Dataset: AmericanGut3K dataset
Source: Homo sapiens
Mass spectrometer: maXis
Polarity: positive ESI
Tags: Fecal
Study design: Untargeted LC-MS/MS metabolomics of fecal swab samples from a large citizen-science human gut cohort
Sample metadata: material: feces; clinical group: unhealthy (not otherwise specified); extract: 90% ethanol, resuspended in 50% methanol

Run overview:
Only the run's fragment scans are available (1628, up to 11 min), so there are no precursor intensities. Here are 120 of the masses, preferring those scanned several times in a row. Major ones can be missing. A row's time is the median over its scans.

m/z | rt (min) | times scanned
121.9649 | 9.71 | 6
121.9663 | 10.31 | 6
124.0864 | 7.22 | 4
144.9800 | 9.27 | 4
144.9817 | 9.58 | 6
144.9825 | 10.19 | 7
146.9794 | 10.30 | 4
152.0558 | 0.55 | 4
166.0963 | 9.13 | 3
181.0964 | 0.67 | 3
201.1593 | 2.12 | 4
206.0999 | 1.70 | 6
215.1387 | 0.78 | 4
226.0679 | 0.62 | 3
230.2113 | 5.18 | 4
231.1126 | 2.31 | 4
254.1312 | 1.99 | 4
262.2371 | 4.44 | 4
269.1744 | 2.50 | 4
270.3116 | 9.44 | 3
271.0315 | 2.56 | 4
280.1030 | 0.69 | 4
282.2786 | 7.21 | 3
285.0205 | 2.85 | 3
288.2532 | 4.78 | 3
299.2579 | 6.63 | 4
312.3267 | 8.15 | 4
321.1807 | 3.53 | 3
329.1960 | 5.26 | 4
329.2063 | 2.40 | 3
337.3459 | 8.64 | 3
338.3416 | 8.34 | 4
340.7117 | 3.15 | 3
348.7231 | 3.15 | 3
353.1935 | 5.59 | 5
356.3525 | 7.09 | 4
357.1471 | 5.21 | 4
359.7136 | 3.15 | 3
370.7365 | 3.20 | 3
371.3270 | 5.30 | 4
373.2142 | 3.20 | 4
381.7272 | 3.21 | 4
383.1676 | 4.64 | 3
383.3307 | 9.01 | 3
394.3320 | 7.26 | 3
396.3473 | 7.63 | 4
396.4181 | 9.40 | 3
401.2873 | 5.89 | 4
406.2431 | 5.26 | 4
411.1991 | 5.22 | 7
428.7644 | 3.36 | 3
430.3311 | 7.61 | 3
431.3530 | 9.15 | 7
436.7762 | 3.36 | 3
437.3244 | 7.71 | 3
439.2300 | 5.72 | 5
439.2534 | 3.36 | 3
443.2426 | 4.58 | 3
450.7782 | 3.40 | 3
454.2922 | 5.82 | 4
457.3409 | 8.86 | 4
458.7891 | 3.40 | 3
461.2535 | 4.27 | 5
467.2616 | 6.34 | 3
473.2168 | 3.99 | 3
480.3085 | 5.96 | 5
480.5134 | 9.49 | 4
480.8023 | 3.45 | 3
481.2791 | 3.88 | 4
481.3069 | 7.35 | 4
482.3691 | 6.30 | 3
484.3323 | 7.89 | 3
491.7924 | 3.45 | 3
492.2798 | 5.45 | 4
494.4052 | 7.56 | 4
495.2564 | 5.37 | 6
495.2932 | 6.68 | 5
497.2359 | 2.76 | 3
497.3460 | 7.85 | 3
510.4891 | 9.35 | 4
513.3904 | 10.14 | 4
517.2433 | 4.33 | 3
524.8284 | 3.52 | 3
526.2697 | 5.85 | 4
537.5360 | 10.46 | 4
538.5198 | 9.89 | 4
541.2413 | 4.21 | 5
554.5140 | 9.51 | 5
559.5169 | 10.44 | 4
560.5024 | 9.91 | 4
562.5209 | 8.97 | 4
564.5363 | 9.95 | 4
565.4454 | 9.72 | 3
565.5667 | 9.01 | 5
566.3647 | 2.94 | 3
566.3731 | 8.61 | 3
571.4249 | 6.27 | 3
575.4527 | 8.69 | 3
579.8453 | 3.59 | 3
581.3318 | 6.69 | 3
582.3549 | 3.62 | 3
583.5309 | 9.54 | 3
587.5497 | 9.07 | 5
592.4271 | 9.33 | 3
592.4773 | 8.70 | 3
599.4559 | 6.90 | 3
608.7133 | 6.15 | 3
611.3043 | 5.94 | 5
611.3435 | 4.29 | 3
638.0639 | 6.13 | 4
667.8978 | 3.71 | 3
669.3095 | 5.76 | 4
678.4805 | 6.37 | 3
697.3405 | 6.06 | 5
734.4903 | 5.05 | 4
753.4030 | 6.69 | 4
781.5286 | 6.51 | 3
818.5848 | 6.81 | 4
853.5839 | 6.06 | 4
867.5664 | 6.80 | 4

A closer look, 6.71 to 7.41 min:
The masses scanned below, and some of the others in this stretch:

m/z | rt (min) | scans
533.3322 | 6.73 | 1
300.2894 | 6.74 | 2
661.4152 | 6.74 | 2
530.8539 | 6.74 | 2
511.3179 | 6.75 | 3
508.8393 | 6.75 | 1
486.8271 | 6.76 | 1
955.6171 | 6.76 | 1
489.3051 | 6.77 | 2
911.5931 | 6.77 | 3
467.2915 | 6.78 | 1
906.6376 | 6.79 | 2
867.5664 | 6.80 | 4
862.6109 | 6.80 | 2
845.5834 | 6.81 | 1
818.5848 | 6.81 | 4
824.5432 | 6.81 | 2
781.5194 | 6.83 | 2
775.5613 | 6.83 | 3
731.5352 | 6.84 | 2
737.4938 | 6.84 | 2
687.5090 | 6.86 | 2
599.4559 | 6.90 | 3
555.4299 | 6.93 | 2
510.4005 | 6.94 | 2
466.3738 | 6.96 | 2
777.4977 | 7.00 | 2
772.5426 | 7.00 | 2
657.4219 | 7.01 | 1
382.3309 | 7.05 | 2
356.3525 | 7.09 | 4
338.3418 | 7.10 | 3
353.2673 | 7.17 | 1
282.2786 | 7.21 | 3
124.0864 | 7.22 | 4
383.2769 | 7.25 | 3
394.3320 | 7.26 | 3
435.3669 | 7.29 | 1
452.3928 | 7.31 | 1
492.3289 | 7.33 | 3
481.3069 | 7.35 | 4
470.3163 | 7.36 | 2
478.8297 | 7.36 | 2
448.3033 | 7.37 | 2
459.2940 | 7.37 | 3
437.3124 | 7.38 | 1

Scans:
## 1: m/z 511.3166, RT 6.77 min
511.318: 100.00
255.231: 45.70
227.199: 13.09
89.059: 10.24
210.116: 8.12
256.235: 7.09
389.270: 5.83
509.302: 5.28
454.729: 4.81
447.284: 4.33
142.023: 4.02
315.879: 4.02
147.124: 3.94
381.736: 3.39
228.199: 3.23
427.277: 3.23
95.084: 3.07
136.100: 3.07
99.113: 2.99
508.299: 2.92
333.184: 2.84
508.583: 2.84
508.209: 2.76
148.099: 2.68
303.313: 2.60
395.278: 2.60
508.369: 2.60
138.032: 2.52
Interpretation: By mass alone: 147.124 C5H15N4O+, 89.059 C4H9O2+. Commonly read as 89.059 (polyethylene glycol unit), though other structures fit. Formula: undetermined. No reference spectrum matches.

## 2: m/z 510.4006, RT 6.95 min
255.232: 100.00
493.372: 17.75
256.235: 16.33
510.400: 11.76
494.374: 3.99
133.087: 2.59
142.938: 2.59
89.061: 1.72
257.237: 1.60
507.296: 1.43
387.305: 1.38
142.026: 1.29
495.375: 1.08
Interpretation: [M+NH4]+ of C26H52O8; a weak lead is CCCCCCCCCCCCCC(=O)OCCOCCOCCOCCOCCOCCO or something close to it. Estimated probability 0.60.
Assigned peaks:
- 255.232 C16H31O2+
- 493.372 C26H53O8+ loss of NH3
- 510.400 precursor

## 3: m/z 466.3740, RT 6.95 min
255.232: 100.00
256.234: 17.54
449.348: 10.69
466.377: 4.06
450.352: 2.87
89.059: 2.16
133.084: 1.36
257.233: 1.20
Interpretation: [M+NH4]+ of C24H48O7; a weak lead is CCCCCCCCCCCCCC(=O)OCCOCCOCCOCCOCCO or something close to it. Estimated probability 0.67.
Assigned peaks:
- 255.232 C16H31O2+
- 449.348 C24H49O7+ loss of NH3
- 466.377 precursor

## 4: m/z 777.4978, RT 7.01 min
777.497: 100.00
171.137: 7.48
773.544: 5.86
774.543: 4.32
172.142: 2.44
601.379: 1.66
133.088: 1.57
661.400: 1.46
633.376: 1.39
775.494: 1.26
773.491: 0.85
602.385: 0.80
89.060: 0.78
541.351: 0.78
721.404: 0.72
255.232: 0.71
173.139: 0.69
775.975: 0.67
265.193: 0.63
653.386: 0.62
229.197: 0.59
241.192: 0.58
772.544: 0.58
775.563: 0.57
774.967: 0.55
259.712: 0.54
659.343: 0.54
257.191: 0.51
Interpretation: Best ion formula, uncertain: C38H74NaO14+.

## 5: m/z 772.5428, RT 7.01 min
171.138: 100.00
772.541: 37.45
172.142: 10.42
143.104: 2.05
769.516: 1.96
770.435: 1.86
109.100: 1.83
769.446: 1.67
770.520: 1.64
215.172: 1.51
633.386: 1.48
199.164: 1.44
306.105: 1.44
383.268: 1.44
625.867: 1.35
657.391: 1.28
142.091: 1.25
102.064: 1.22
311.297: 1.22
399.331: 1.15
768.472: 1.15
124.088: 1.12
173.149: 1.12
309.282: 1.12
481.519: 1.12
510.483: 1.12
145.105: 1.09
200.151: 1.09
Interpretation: [M+NH4]+ of C38H74O14; a weak lead is CCCCCCCC(=O)OCCOCCOCCOCCOCCOCCOCCOCCOCCOCCOCCOC(=O)CCCCCCC or something close to it. A better scan would help confirm this. Estimated probability 0.52.
Assigned peaks:
- 171.138 C10H19O2+
- 772.541 precursor
Structure candidates for C38H74O14 [M+NH4]+, most likely first:
- CCCCCCCC(=O)OCCOCCOCCOCCOCCOCCOCCOCCOCCOCCOCCOC(=O)CCCCCCC (23%)
- CCCCCCCCCC(=O)OCCOCCOCCOCCOCCOCCOCCOCCOCCOCCOCCOC(=O)CCCCC (19%)
- CCCCCCCC(=O)OCCOCCOCCOCCOCCOCCOCCOCCOCCOCCOCCOC(=O)C(CC)CCCC (11%)
- CCCCC(CC)C(=O)OCCOCCOCCOCCOCCOCCOCCOCCOCCOCCOCCOC(=O)C(CC)CCCC (4%)
- none of these (43%)

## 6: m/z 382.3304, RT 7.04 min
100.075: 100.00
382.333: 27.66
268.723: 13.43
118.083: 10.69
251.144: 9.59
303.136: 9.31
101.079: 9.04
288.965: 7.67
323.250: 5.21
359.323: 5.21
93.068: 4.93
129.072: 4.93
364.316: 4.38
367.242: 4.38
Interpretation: Likely formula C23H43NO3 ([M+H]+, ion C23H44NO3+). A better scan would help confirm this. Estimated probability 0.87.
Assigned peaks:
- 100.075 C5H10NO+
- 382.333 precursor

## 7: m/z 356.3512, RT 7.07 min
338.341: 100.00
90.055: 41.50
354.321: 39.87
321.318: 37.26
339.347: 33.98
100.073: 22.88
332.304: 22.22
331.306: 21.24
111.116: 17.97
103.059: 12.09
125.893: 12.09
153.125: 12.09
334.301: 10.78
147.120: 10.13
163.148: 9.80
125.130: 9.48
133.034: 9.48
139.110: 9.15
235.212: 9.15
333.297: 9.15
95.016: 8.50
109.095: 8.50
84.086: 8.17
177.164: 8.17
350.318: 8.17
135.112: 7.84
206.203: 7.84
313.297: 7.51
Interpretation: Ion formula C22H46NO2+; adduct and structure open.

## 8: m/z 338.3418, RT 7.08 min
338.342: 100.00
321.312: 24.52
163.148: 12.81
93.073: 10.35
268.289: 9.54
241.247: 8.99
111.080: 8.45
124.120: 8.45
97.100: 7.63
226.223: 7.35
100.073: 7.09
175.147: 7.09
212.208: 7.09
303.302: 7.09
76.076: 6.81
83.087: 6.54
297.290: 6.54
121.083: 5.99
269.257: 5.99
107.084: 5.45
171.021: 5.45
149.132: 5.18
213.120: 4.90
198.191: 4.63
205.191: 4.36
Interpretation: Best ion formula, uncertain: C22H44NO+.

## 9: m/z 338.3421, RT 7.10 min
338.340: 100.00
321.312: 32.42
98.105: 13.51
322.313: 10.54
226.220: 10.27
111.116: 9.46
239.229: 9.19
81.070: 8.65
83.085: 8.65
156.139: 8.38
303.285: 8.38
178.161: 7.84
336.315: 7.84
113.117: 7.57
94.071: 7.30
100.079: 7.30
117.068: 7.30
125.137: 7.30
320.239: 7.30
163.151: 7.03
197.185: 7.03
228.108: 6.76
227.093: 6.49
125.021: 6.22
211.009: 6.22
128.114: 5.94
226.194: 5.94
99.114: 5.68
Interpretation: Best ion formula, uncertain: C22H44NO+.

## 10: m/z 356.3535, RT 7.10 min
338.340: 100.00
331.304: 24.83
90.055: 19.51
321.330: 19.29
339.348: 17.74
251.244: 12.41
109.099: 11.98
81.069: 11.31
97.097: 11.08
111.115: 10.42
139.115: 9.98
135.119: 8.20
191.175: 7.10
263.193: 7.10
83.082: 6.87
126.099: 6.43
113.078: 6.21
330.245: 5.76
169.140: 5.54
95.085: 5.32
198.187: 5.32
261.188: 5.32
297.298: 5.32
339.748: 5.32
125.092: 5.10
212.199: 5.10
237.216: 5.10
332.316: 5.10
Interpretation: Best ion formula, uncertain: C22H46NO2+. Estimated probability 0.77.
Assigned peaks:
- 81.069 C6H9+
- 90.055 C3H8NO2+
- 95.085 C7H11+
- 111.115 C8H15+
- 338.340 C22H44NO+ loss of H2O

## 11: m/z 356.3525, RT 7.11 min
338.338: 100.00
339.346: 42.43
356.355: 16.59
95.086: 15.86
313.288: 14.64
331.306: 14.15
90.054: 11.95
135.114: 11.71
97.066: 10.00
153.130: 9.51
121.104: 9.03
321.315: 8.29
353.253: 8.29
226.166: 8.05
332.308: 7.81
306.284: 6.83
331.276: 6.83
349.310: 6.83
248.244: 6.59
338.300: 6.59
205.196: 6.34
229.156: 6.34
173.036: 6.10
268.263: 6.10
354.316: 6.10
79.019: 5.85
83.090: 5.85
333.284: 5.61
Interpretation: Ion formula C22H46NO2+; adduct and structure open.

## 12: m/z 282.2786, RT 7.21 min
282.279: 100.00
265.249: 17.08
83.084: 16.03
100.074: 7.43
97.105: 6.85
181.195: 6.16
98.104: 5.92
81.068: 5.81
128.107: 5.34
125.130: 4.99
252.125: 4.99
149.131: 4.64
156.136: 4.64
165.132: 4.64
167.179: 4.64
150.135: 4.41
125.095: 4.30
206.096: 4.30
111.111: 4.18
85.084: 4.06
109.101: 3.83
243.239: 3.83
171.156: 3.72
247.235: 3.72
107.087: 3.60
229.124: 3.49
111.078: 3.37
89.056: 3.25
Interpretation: Ion formula C18H36NO+; adduct and structure open.

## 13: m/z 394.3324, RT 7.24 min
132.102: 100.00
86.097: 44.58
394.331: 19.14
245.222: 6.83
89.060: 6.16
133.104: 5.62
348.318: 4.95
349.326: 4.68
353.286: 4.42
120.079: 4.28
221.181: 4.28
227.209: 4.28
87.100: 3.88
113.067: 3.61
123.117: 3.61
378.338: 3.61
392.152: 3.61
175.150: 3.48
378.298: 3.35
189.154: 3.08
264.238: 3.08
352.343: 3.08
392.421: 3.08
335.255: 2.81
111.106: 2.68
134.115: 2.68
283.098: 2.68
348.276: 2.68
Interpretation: Tentatively the lipid FA 18:2 amide of leucine (C24H43NO3, [M+H]+). A better scan would help confirm this. Estimated probability 0.69.
Assigned peaks:
- 86.097 C5H12N+
- 132.102 C6H14NO2+
- 394.331 precursor

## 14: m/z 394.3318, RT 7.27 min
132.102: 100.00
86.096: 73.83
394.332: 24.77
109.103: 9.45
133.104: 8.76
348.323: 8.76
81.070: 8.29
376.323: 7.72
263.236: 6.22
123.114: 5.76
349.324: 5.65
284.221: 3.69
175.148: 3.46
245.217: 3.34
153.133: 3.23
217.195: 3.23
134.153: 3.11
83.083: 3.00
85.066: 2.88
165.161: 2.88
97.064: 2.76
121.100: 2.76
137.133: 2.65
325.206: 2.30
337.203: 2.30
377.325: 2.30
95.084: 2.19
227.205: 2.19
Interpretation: Tentatively the lipid FA 18:2 amide of leucine (C24H43NO3, [M+H]+). Estimated probability 0.64.
Assigned peaks:
- 81.070 C6H9+
- 86.096 C5H12N+
- 132.102 C6H14NO2+
- 263.236 C18H31O+ loss of C6H13NO2
- 394.332 precursor

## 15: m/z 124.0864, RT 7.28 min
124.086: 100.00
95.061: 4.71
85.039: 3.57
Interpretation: Likely formula C6H9N3 ([M+H]+, ion C6H10N3+). A better scan would help confirm this. Estimated probability 0.85.
Assigned peaks:
- 95.061 C5H7N2+ loss of CH3N
- 124.086 precursor
Structure candidates for C6H9N3 [M+H]+, most likely first:
- 3,3'-Iminobispropanenitrile, N#CCCNCCC#N (29%)
- 2,5-dimethylpyrimidin-4-amine, Cc1ncc(C)c(N)n1 (3%)
- N-methyl-1-(3-methylimidazol-4-yl)methanimine, CN=Cc1cncn1C (3%)
- none of these (65%)

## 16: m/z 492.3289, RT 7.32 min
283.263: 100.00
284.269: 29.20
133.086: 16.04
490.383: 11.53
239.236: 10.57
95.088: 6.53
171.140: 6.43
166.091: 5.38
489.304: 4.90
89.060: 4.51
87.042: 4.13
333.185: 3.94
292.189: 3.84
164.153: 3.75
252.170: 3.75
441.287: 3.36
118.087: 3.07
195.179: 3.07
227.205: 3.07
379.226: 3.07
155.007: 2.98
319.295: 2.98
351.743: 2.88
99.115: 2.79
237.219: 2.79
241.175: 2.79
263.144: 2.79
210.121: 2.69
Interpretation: Best ion formula, uncertain: C28H46NO6+. A better scan would help confirm this. Estimated probability 0.73.
Assigned peaks:
- 239.236 C16H31O+
- 283.263 C18H35O2+

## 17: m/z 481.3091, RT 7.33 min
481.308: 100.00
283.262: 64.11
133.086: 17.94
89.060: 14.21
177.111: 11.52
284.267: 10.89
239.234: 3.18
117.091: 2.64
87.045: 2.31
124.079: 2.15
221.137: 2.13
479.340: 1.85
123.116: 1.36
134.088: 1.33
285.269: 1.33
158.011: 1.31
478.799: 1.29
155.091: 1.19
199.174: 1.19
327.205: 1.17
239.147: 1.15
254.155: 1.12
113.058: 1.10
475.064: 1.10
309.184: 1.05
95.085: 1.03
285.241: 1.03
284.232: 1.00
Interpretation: By mass alone: 133.086 C6H13O3+, 89.060 C4H9O2+. Commonly read as 133.086 (polyethylene glycol unit), 89.060 (polyethylene glycol unit), though other structures fit. Formula: undetermined. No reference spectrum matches.

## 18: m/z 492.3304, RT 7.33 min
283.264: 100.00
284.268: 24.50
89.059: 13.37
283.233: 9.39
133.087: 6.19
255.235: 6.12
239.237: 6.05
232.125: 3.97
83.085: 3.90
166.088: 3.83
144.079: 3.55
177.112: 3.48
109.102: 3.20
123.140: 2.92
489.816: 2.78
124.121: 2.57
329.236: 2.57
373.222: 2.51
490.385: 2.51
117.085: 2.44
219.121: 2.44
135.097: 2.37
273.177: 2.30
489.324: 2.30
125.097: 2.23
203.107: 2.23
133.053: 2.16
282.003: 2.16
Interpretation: Best ion formula, uncertain: C28H46NO6+. A better scan would help confirm this.

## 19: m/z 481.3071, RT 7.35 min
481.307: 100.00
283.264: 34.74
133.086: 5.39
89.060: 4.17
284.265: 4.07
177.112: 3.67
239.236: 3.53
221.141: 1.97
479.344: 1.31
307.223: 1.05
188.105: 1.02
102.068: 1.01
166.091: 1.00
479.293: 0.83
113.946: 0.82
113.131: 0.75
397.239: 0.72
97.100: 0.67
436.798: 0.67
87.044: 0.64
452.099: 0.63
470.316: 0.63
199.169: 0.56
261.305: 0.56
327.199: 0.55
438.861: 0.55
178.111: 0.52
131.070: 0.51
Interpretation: By mass alone: 133.086 C6H13O3+, 89.060 C4H9O2+. Commonly read as 133.086 (polyethylene glycol unit), though other structures fit. Formula: undetermined. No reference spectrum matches.

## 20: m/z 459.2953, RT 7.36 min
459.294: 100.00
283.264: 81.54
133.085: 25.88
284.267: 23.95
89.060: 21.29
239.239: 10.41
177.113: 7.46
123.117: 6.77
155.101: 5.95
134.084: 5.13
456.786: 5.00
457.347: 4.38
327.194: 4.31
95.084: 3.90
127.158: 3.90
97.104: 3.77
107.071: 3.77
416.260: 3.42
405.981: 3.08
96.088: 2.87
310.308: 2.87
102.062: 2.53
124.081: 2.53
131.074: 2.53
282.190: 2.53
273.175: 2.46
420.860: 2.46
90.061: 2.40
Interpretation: Best ion formula, uncertain: C24H43O8+. A better scan would help confirm this.

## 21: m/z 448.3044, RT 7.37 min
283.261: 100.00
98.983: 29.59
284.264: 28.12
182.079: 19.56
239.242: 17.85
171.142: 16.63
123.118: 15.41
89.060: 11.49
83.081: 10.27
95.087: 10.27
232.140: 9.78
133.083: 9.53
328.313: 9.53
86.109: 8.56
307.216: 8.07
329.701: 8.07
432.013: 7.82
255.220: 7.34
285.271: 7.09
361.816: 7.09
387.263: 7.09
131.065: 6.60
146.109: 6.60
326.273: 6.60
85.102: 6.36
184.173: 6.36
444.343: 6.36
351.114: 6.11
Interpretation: Best ion formula, uncertain: C26H42NO5+. A better scan would help confirm this.

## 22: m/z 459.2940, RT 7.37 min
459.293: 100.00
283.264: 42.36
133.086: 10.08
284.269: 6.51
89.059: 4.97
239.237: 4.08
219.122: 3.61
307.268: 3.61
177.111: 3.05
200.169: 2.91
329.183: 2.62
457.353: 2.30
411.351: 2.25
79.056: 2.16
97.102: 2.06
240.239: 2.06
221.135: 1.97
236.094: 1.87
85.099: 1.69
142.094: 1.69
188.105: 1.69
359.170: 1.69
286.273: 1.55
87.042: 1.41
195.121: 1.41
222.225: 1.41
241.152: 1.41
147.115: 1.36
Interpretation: Best ion formula, uncertain: C24H43O8+. A better scan would help confirm this. Estimated probability 0.80.
Assigned peaks:
- 89.059 C4H9O2+
- 133.086 C6H13O3+
- 177.111 C8H17O4+
- 219.122 C10H19O5+
- 239.237 C16H31O+
- 283.264 C18H35O2+ loss of C6H8O6
- 459.293 precursor

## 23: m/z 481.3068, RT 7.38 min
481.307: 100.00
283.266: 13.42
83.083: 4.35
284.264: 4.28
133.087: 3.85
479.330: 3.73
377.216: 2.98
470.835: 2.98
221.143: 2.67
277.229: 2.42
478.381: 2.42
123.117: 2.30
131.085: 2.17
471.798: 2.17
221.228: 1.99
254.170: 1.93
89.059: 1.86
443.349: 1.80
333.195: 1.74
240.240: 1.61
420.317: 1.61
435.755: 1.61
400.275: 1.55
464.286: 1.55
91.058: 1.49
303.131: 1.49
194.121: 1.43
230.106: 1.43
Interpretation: By mass alone: 131.085 C10H11+, 123.117 C9H15+, 89.059 C4H9O2+. Formula: undetermined. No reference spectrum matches.

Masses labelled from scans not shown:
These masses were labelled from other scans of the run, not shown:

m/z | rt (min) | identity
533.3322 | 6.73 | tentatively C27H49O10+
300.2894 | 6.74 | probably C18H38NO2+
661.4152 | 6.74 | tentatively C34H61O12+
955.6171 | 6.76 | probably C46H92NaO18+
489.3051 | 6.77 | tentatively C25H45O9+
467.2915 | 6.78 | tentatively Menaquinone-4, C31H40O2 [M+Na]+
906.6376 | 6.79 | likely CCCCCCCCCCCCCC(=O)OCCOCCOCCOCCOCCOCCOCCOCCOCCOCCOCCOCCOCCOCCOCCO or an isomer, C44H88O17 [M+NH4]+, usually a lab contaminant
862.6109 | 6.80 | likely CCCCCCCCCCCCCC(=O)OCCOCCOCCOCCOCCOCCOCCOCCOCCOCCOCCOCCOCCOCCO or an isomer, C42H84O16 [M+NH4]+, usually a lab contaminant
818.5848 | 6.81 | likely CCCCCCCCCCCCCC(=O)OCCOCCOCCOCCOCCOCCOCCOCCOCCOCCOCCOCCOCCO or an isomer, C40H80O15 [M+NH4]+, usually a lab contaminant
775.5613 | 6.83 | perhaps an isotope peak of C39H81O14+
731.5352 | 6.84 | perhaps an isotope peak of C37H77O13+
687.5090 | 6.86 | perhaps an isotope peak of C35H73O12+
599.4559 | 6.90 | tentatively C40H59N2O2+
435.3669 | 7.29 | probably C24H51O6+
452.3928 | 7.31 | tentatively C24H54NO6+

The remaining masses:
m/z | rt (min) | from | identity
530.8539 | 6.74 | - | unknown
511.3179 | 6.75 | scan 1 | unknown
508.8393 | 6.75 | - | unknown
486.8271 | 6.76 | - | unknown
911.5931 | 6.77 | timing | probably [M+Na]+ of the molecule that gives 906.6376 (C44H88O17), usually a lab contaminant
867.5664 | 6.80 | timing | probably [M+Na]+ of the molecule that gives 862.6109 (C42H84O16), usually a lab contaminant
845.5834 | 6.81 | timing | probably [M+H]+ of the molecule that gives 862.6109 (C42H84O16), usually a lab contaminant
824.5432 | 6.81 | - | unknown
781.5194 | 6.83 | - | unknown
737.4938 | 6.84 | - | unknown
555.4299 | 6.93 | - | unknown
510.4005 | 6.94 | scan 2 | tentatively CCCCCCCCCCCCCC(=O)OCCOCCOCCOCCOCCOCCO or an isomer, C26H52O8 [M+NH4]+, usually a lab contaminant
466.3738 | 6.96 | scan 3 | tentatively CCCCCCCCCCCCCC(=O)OCCOCCOCCOCCOCCO or an isomer, C24H48O7 [M+NH4]+, usually a lab contaminant
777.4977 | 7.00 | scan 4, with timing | probably [M+Na]+ of the molecule that gives 772.5426 (C38H74O14), usually a lab contaminant
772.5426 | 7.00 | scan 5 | tentatively CCCCCCCC(=O)OCCOCCOCCOCCOCCOCCOCCOCCOCCOCCOCCOC(=O)CCCCCCC or an isomer, C38H74O14 [M+NH4]+, usually a lab contaminant
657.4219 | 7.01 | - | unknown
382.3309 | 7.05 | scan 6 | probably C23H43NO3 [M+H]+
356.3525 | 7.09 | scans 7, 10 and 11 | probably C22H46NO2+
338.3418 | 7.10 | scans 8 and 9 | tentatively C22H44NO+
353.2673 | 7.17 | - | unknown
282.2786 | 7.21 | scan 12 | probably C18H36NO+
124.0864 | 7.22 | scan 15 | probably C6H9N3 [M+H]+
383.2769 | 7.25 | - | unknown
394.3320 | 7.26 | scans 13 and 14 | tentatively FA 18:2 amide of leucine, C24H43NO3 [M+H]+
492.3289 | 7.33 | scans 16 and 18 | tentatively C28H46NO6+
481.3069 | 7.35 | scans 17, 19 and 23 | unknown
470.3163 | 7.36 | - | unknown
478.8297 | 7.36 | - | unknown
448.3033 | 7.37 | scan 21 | tentatively C26H42NO5+
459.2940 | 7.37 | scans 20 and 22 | tentatively C24H43O8+
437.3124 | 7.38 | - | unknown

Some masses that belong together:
- At 6.79 min, 2 masses probably come from one molecule, likely CCCCCCCCCCCCCC(=O)OCCOCCOCCOCCOCCOCCOCCOCCOCCOCCOCCOCCOCCOCCOCCO or an isomer (C44H88O17), usually a lab contaminant: 906.6376 [M+NH4]+ and 911.5931 [M+Na]+.
- At 6.80 min, 3 masses probably come from one molecule, likely CCCCCCCCCCCCCC(=O)OCCOCCOCCOCCOCCOCCOCCOCCOCCOCCOCCOCCOCCOCCO or an isomer (C42H84O16), usually a lab contaminant: 862.6109 [M+NH4]+, 845.5834 [M+H]+ and 867.5664 [M+Na]+.
- At 7.00 min, 2 masses probably come from one molecule, tentatively CCCCCCCC(=O)OCCOCCOCCOCCOCCOCCOCCOCCOCCOCCOCCOC(=O)CCCCCCC or an isomer (C38H74O14), usually a lab contaminant: 772.5426 [M+NH4]+ and 777.4977 [M+Na]+.